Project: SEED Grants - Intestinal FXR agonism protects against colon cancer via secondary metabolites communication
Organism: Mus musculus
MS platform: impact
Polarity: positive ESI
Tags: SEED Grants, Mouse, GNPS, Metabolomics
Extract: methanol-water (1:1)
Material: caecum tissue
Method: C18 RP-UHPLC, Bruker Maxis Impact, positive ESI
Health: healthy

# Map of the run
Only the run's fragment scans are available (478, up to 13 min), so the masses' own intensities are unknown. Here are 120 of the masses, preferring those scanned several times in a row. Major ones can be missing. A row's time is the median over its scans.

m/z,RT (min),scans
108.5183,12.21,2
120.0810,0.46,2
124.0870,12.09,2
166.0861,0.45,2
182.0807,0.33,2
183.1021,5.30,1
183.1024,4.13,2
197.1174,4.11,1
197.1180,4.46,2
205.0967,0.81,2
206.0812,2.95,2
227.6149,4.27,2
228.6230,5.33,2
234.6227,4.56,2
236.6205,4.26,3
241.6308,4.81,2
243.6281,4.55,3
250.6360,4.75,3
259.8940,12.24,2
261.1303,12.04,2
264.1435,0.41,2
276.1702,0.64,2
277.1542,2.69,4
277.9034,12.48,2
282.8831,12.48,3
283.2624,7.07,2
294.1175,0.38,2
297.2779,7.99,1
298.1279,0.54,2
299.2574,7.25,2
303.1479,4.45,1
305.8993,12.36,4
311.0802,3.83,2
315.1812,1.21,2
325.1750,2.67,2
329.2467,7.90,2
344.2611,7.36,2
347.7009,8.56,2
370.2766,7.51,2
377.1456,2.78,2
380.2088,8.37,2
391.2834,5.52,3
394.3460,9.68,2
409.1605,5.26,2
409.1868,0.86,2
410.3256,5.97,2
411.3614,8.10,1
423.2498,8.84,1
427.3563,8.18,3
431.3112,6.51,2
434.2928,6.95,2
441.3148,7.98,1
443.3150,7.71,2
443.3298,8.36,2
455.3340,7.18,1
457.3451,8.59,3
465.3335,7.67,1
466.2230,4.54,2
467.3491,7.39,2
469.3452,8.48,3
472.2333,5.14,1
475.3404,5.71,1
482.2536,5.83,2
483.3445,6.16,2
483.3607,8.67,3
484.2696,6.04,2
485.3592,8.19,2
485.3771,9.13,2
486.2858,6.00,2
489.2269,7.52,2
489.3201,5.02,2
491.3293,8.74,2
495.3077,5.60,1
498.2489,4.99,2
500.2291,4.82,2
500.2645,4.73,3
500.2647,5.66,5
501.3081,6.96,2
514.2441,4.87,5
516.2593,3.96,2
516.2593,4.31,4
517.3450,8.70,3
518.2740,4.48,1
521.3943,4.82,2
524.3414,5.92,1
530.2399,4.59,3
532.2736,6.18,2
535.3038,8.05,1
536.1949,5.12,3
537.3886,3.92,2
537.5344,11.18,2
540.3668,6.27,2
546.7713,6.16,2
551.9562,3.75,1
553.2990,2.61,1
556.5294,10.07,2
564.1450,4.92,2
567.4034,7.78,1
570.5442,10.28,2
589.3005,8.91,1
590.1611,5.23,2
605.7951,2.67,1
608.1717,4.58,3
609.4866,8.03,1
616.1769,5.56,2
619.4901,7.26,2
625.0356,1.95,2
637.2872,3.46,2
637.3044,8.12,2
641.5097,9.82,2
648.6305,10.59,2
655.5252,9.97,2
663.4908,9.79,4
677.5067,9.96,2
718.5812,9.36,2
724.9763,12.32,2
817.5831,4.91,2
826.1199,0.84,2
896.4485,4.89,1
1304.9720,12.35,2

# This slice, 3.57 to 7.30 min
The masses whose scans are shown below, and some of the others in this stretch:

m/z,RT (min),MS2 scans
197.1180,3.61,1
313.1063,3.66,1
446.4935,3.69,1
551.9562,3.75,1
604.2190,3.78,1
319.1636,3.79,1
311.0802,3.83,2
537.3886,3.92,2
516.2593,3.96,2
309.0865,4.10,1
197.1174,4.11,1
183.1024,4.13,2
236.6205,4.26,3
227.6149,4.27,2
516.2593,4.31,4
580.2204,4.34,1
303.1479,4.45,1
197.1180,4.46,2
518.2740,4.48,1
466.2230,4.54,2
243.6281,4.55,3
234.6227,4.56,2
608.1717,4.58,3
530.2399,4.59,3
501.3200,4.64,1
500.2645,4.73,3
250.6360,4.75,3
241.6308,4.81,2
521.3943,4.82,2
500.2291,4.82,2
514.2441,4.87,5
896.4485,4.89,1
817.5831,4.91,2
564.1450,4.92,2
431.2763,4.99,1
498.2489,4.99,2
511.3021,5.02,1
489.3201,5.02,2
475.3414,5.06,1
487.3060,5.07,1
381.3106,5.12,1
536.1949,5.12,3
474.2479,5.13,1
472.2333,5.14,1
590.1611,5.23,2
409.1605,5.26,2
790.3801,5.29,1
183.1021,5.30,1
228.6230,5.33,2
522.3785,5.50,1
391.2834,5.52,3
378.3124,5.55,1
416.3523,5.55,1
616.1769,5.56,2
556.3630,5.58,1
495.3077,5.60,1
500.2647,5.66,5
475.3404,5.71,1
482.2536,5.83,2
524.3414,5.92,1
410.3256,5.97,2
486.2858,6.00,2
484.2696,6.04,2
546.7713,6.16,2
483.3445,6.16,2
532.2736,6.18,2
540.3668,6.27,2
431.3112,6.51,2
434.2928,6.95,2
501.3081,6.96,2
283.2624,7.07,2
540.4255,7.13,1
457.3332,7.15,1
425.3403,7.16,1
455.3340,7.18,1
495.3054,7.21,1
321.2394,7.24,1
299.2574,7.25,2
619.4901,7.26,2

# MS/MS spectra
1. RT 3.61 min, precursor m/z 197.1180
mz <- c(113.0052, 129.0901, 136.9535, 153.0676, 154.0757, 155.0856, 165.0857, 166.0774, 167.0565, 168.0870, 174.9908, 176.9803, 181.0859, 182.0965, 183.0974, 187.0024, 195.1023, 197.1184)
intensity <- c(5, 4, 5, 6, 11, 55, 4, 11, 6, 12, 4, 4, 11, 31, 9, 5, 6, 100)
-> Best ion formula, uncertain: C11H17O3+. May be an in-source fragment.

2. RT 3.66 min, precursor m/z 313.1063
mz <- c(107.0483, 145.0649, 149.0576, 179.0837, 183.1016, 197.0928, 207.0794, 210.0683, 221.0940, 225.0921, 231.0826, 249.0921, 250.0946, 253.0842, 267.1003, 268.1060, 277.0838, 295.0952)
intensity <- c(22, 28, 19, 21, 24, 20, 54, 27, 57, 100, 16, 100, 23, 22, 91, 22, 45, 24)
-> C18H17O5+; most likely C18H16O5 as [M+H]+. No structure assigned. Estimated probability 0.88.
Peak assignments: m/z 107.0483 C7H7O+ | m/z 145.0649 C10H9O+ | m/z 207.0794 C15H11O+ | m/z 210.0683 C14H10O2+• | m/z 225.0921 C15H13O2+ (C3H4O3 lost) | m/z 249.0921 C17H13O2+ (CH2O2 + H2O lost) | m/z 267.1003 C17H15O3+ (CH2O2 lost) | m/z 295.0952 C18H15O4+ (H2O lost)

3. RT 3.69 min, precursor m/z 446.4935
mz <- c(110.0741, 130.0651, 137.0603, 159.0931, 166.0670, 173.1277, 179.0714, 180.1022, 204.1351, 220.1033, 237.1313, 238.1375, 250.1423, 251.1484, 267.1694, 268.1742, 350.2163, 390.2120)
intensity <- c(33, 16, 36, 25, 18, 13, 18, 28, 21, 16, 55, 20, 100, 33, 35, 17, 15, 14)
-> Small ions: 130.0651 C9H8N+.

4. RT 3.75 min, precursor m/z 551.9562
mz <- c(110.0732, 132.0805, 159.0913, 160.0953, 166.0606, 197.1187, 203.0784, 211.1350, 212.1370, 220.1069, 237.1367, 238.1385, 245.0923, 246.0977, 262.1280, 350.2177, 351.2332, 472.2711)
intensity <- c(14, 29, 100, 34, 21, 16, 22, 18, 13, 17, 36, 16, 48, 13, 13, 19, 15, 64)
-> Small ions: 159.0913 C10H11N2+, 132.0805 C9H10N+.

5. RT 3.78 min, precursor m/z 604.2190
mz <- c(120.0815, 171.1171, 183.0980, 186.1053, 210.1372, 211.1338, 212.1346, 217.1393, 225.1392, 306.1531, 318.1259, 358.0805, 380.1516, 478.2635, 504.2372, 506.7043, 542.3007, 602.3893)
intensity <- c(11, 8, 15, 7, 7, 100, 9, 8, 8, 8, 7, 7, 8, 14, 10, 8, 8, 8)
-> Small ions: 171.1171 C13H15+, 120.0815 C8H10N+.

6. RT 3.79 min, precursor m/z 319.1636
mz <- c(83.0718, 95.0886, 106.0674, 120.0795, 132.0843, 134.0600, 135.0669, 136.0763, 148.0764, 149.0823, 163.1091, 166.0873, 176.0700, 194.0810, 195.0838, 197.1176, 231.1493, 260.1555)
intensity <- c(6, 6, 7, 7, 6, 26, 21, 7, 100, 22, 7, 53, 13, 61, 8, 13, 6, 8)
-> C17H23N2O4+; most likely C17H22N2O4 as [M+H]+. No structure assigned. Estimated probability 0.83.
Peak assignments: m/z 134.0600 C8H8NO+ | m/z 136.0763 C8H10NO+ | m/z 148.0764 C9H10NO+ | m/z 166.0873 C9H12NO2+ | m/z 176.0700 C10H10NO2+ | m/z 194.0810 C10H12NO3+ | m/z 197.1176 C11H17O3+ | m/z 231.1493 C14H19N2O+ (C3H4O3 lost)

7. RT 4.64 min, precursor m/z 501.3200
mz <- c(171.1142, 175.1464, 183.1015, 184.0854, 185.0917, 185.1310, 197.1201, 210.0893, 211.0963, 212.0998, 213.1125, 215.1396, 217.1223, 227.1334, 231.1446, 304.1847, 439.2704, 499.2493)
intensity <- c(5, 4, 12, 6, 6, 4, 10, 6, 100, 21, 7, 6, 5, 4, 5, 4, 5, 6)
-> Best ion formula, uncertain: C30H45O6+. Estimated probability 0.79.
Peak assignments: m/z 183.1015 C10H15O3+ | m/z 211.0963 C11H15O4+ | m/z 213.1125 C11H17O4+ | m/z 217.1223 C14H17O2+

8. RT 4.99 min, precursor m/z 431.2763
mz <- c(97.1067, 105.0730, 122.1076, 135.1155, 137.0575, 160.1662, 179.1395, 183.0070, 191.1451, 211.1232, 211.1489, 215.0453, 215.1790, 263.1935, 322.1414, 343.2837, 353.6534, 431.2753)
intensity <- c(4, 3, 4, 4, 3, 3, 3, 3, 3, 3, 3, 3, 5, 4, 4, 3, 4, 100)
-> The ion is C24H40NaO5+. This scan alone may not settle the call.

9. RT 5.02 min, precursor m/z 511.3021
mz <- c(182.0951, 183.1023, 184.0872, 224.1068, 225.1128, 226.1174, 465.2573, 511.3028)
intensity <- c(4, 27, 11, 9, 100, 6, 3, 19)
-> Best ion formula, uncertain: C29H44NaO6+. This scan alone may not settle the call. Estimated probability 0.77.
Peak assignments: m/z 183.1023 C10H15O3+ | m/z 225.1128 C12H17O4+ | m/z 511.3028 C29H44NaO6+ precursor

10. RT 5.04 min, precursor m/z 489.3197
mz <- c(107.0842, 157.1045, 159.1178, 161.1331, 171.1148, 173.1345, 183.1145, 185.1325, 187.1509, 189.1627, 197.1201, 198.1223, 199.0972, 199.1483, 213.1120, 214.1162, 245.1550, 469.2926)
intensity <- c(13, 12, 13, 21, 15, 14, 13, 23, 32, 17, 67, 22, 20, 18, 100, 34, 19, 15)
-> Best ion formula, uncertain: C29H45O6+.

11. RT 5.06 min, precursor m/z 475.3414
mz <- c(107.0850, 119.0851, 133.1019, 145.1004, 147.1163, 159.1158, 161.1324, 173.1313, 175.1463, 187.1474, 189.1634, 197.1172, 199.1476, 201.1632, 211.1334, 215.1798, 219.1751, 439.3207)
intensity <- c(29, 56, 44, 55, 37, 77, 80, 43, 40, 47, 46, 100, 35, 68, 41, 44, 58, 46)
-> C29H47O5+; most likely C29H46O5 as [M+H]+. No structure assigned. Estimated probability 0.82.
Peak assignments: m/z 107.0850 C8H11+ | m/z 119.0851 C9H11+ | m/z 133.1019 C10H13+ | m/z 145.1004 C11H13+ | m/z 147.1163 C11H15+ | m/z 161.1324 C12H17+ | m/z 187.1474 C14H19+ | m/z 189.1634 C14H21+ | m/z 197.1172 C11H17O3+ | m/z 199.1476 C15H19+ | m/z 201.1632 C15H21+ | m/z 211.1334 C12H19O3+ | m/z 215.1798 C16H23+ | m/z 219.1751 C15H23O+ | m/z 439.3207 C29H43O3+ (2 H2O lost)

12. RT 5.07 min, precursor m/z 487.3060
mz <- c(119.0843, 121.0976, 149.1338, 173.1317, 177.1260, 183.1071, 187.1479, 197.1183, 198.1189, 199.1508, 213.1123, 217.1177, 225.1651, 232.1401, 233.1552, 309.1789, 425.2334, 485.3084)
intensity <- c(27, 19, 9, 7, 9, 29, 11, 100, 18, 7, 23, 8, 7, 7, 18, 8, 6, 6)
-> Best ion formula, uncertain: C29H43O6+. This scan alone may not settle the call. Estimated probability 0.87.
Peak assignments: m/z 173.1317 C13H17+ | m/z 187.1479 C14H19+ | m/z 197.1183 C11H17O3+ | m/z 213.1123 C11H17O4+ | m/z 225.1651 C17H21+ | m/z 425.2334 C26H33O5+

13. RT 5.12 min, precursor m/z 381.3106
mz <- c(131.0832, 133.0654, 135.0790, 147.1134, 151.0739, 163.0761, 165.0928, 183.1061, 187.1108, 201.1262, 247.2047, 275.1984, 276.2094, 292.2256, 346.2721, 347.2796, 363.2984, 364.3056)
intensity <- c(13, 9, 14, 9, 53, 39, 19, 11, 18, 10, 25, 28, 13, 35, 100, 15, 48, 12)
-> The ion is C22H41N2O3+. This scan alone may not settle the call.

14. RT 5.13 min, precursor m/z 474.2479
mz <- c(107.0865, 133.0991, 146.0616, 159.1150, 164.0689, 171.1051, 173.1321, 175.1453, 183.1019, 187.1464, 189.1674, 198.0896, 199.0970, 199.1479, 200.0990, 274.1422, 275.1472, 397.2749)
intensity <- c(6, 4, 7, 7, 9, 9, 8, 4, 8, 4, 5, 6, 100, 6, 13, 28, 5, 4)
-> Small ions: 173.1321 C13H17+, 107.0865 C8H11+.

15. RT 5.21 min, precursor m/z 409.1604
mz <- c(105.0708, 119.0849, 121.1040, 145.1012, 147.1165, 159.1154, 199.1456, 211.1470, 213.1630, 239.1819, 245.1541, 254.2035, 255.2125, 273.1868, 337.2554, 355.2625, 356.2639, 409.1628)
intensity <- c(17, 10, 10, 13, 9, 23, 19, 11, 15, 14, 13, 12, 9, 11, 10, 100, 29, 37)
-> Best ion formula, uncertain: C22H26NaO6+. This scan alone may not settle the call.

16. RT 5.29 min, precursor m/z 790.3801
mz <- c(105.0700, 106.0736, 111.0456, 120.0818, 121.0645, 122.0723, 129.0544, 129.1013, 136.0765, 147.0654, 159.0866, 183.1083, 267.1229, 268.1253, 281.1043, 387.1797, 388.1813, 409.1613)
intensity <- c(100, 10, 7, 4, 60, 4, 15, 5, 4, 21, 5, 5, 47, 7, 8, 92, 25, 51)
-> Best ion formula, uncertain: C44H56NO12+. Another ion of the same compound would help confirm this. Estimated probability 0.65.
Peak assignments: m/z 105.0700 C8H9+ | m/z 120.0818 C8H10N+ | m/z 121.0645 C8H9O+ | m/z 129.0544 C6H9O3+ | m/z 136.0765 C8H10NO+ | m/z 147.0654 C6H11O4+ | m/z 267.1229 C14H19O5+ | m/z 387.1797 C22H27O6+ | m/z 409.1613 C31H21O+

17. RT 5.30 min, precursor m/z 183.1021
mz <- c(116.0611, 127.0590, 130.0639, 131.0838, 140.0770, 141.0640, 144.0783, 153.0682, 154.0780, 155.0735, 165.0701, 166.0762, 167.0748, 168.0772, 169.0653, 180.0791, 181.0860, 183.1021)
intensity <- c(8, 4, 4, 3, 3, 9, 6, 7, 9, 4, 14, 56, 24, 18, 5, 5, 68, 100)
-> Best ion formula, uncertain: C10H15O3+. May be an in-source fragment.

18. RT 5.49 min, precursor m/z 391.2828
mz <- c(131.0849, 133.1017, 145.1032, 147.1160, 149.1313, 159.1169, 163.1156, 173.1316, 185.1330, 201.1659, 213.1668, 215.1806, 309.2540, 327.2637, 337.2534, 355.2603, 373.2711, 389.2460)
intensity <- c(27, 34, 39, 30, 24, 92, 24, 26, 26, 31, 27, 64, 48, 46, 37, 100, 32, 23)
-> The ion is C24H39O4+.

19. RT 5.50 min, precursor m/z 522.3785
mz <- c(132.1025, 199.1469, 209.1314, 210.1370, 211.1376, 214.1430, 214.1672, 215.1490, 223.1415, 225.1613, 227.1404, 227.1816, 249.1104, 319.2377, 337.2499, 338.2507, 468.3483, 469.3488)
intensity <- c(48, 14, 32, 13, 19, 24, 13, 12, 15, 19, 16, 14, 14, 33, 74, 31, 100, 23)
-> The ion is C30H52NO6+. This scan alone may not settle the call.

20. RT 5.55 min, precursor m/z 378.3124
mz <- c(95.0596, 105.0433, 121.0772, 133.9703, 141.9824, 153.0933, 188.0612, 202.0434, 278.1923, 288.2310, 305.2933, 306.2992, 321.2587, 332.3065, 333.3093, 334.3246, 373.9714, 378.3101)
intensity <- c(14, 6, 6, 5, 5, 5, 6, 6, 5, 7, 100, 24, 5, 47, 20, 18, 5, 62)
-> Mass differences fit CO2 to 334.3246, CH2O2 to 332.3065. Small ions: 95.0596 C5H7N2+.

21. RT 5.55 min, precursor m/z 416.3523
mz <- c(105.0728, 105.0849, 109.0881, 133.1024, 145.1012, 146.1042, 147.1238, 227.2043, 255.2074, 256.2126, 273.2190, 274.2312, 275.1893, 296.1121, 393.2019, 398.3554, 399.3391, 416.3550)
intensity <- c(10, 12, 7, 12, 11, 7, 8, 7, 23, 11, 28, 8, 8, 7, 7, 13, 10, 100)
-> Best ion formula, uncertain: C27H46NO2+.

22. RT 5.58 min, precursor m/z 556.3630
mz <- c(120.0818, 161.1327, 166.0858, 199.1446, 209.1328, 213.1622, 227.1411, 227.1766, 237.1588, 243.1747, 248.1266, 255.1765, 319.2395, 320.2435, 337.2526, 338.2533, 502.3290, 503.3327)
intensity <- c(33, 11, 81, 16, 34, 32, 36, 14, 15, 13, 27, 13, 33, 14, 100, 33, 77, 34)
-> Likely Phe-CA, CC(CCC(=O)NC(Cc1ccccc1)C(=O)O)C1CCC2C3C(O)CC4CC(O)CCC4(C)C3CC(O)C12C (C33H49NO6, [M+H]+). Estimated probability 0.78. Likely class: Steroids and steroid derivatives.
Possible structures for C33H49NO6 [M+H]+ (probability): Phe-CA, CC(CCC(=O)NC(Cc1ccccc1)C(=O)O)C1CCC2C3C(O)CC4CC(O)CCC4(C)C3CC(O)C12C: 78% | other: 22%
Peak assignments: m/z 120.0818 C8H10N+ phenylalanine immonium | m/z 161.1327 C12H17+ | m/z 166.0858 C9H12NO2+ (piece *NC(Cc1ccccc1)C(=O)O) | m/z 209.1328 C16H17+ | m/z 243.1747 C17H23O+ | m/z 337.2526 C24H33O+

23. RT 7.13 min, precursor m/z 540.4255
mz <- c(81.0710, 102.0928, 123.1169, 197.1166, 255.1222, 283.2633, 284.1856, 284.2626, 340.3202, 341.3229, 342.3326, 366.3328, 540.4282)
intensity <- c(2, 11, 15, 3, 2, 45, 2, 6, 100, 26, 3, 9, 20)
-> C31H58NO6+; most likely C31H57NO6 as [M+H]+. No structure assigned. Estimated probability 0.80.
Possible structures for C31H57NO6 [M+H]+ (probability): CCCCCCCCCCCCCCCC(=O)OCCN1C(C)(C)CC(OC(=O)CCC(=O)O)CC1(C)C (in silico): 23% | other: 77%
Peak assignments: m/z 123.1169 C9H15+ | m/z 283.2633 C18H35O2+ | m/z 340.3202 C21H42NO2+ | m/z 540.4282 C31H58NO6+ precursor

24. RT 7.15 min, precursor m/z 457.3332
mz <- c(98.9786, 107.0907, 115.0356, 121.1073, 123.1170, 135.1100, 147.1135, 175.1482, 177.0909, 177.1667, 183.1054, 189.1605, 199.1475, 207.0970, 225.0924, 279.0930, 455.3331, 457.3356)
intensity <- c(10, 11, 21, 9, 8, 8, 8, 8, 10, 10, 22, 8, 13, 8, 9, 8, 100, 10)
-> Best ion formula, uncertain: C29H45O4+. This scan alone may not settle the call. Much of the strong signal is not assigned to this ion.

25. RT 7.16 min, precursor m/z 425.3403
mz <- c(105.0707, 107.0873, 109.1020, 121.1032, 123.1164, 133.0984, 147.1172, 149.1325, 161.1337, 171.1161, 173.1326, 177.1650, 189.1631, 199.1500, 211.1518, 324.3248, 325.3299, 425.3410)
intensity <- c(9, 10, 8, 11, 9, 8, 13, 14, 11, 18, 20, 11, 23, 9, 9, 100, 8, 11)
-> Best ion formula, uncertain: C29H45O2+.

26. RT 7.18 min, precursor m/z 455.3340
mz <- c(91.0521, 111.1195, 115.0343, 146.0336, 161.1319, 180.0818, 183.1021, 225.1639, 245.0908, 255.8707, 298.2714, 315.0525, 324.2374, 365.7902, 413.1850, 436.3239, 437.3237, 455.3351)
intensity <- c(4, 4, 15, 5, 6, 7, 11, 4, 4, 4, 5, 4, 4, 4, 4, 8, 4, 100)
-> Best ion formula, uncertain: C24H48NaO6+. This scan alone may not settle the call.

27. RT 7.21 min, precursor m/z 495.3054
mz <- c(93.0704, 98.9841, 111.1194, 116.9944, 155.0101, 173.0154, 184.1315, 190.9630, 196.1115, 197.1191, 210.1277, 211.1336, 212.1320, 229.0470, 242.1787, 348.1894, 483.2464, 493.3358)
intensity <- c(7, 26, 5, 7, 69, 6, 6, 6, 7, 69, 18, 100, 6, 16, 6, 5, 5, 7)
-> Tentatively the lipid LPG O-18:2 (C24H47O8P, [M+H]+). Estimated probability 0.59.
Peak assignments: m/z 93.0704 C7H9+ | m/z 98.9841 H4O4P+ | m/z 155.0101 C3H8O5P+ | m/z 211.1336 C12H19O3+ | m/z 229.0470 C6H14O7P+

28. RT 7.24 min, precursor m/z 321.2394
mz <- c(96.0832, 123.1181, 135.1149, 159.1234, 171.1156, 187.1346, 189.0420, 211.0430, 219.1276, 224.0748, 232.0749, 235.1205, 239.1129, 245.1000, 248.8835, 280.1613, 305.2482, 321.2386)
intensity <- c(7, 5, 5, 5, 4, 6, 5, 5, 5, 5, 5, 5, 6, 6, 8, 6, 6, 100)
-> The ion is C18H34NaO3+. Another ion of the same compound would help confirm this.

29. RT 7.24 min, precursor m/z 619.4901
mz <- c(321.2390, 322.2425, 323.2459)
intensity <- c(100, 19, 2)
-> Best ion formula, uncertain: C36H68NaO6+. Estimated probability 0.82.
Peak assignments: m/z 321.2390 C18H34NaO3+

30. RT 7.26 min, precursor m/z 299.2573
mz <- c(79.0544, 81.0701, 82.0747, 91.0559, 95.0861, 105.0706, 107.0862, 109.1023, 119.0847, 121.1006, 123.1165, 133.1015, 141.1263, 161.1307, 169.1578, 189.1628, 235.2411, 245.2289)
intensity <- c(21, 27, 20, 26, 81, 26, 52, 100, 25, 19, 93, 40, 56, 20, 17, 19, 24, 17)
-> The ion is C18H35O3+. Estimated probability 1.00.
Peak assignments: m/z 79.0544 C6H7+ | m/z 81.0701 C6H9+ | m/z 95.0861 C7H11+ | m/z 105.0706 C8H9+ | m/z 107.0862 C8H11+ | m/z 119.0847 C9H11+ | m/z 121.1006 C9H13+ | m/z 123.1165 C9H15+ | m/z 133.1015 C10H13+ | m/z 169.1578 C11H21O+ | m/z 235.2411 C17H31+ (CH2O2 + H2O lost)

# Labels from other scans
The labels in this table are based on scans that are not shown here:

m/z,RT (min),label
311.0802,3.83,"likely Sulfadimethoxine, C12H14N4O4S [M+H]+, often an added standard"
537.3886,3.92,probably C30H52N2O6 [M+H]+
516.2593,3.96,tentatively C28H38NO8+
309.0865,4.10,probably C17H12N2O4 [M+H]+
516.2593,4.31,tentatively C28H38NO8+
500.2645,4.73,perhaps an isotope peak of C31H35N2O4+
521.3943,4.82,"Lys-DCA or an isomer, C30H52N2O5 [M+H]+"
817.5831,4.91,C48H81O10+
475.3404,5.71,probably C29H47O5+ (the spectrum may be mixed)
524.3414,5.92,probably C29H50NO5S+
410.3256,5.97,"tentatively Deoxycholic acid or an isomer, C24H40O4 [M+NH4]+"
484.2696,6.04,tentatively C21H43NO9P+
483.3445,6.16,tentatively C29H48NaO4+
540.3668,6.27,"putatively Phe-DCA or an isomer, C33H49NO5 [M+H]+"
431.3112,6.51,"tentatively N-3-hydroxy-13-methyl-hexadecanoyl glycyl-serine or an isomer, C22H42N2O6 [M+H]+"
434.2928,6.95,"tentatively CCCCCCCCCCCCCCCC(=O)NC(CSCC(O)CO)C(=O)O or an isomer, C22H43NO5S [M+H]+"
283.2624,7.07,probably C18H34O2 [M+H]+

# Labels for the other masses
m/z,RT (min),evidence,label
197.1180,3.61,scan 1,tentatively C11H17O3+
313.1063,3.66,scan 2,probably C18H16O5 [M+H]+
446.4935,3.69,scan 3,unknown
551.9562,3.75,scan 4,unknown
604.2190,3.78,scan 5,unknown
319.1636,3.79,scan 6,probably C17H22N2O4 [M+H]+
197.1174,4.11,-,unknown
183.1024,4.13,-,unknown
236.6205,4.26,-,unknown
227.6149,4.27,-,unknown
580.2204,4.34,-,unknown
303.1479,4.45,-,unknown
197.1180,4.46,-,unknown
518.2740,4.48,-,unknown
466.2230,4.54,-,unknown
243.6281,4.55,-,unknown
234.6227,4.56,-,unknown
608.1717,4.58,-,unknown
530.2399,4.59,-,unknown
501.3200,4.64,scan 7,tentatively C30H45O6+
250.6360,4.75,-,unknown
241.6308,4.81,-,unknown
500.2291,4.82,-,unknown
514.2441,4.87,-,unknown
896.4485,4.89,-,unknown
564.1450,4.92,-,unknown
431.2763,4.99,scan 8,probably C24H40NaO5+
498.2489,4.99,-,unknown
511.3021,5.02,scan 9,tentatively C29H44NaO6+
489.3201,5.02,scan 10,tentatively C29H45O6+
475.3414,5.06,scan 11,probably C29H46O5 [M+H]+
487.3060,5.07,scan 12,tentatively C29H43O6+
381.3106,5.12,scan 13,probably C22H41N2O3+
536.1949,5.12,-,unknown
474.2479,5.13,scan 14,unknown
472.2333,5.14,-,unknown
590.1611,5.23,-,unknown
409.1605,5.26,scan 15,tentatively C22H26NaO6+
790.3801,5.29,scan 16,tentatively C44H56NO12+
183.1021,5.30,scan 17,tentatively C10H15O3+
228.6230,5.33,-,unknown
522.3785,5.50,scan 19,probably C30H52NO6+
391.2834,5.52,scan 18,probably C24H39O4+
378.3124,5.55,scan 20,unknown
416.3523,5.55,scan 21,tentatively C27H46NO2+
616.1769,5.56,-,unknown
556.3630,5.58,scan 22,"likely Phe-CA, C33H49NO6 [M+H]+"
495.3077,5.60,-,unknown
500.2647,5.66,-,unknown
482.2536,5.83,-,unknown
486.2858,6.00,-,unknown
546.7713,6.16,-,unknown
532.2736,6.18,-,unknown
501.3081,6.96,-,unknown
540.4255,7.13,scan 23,probably C31H57NO6 [M+H]+
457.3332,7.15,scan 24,tentatively C29H45O4+ (the spectrum may be mixed)
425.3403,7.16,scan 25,tentatively C29H45O2+
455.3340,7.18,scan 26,tentatively C24H48NaO6+
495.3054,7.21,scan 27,"tentatively LPG O-18:2, C24H47O8P [M+H]+"
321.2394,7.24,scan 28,probably C18H34NaO3+
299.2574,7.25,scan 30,C18H35O3+
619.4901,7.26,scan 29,tentatively C36H68NaO6+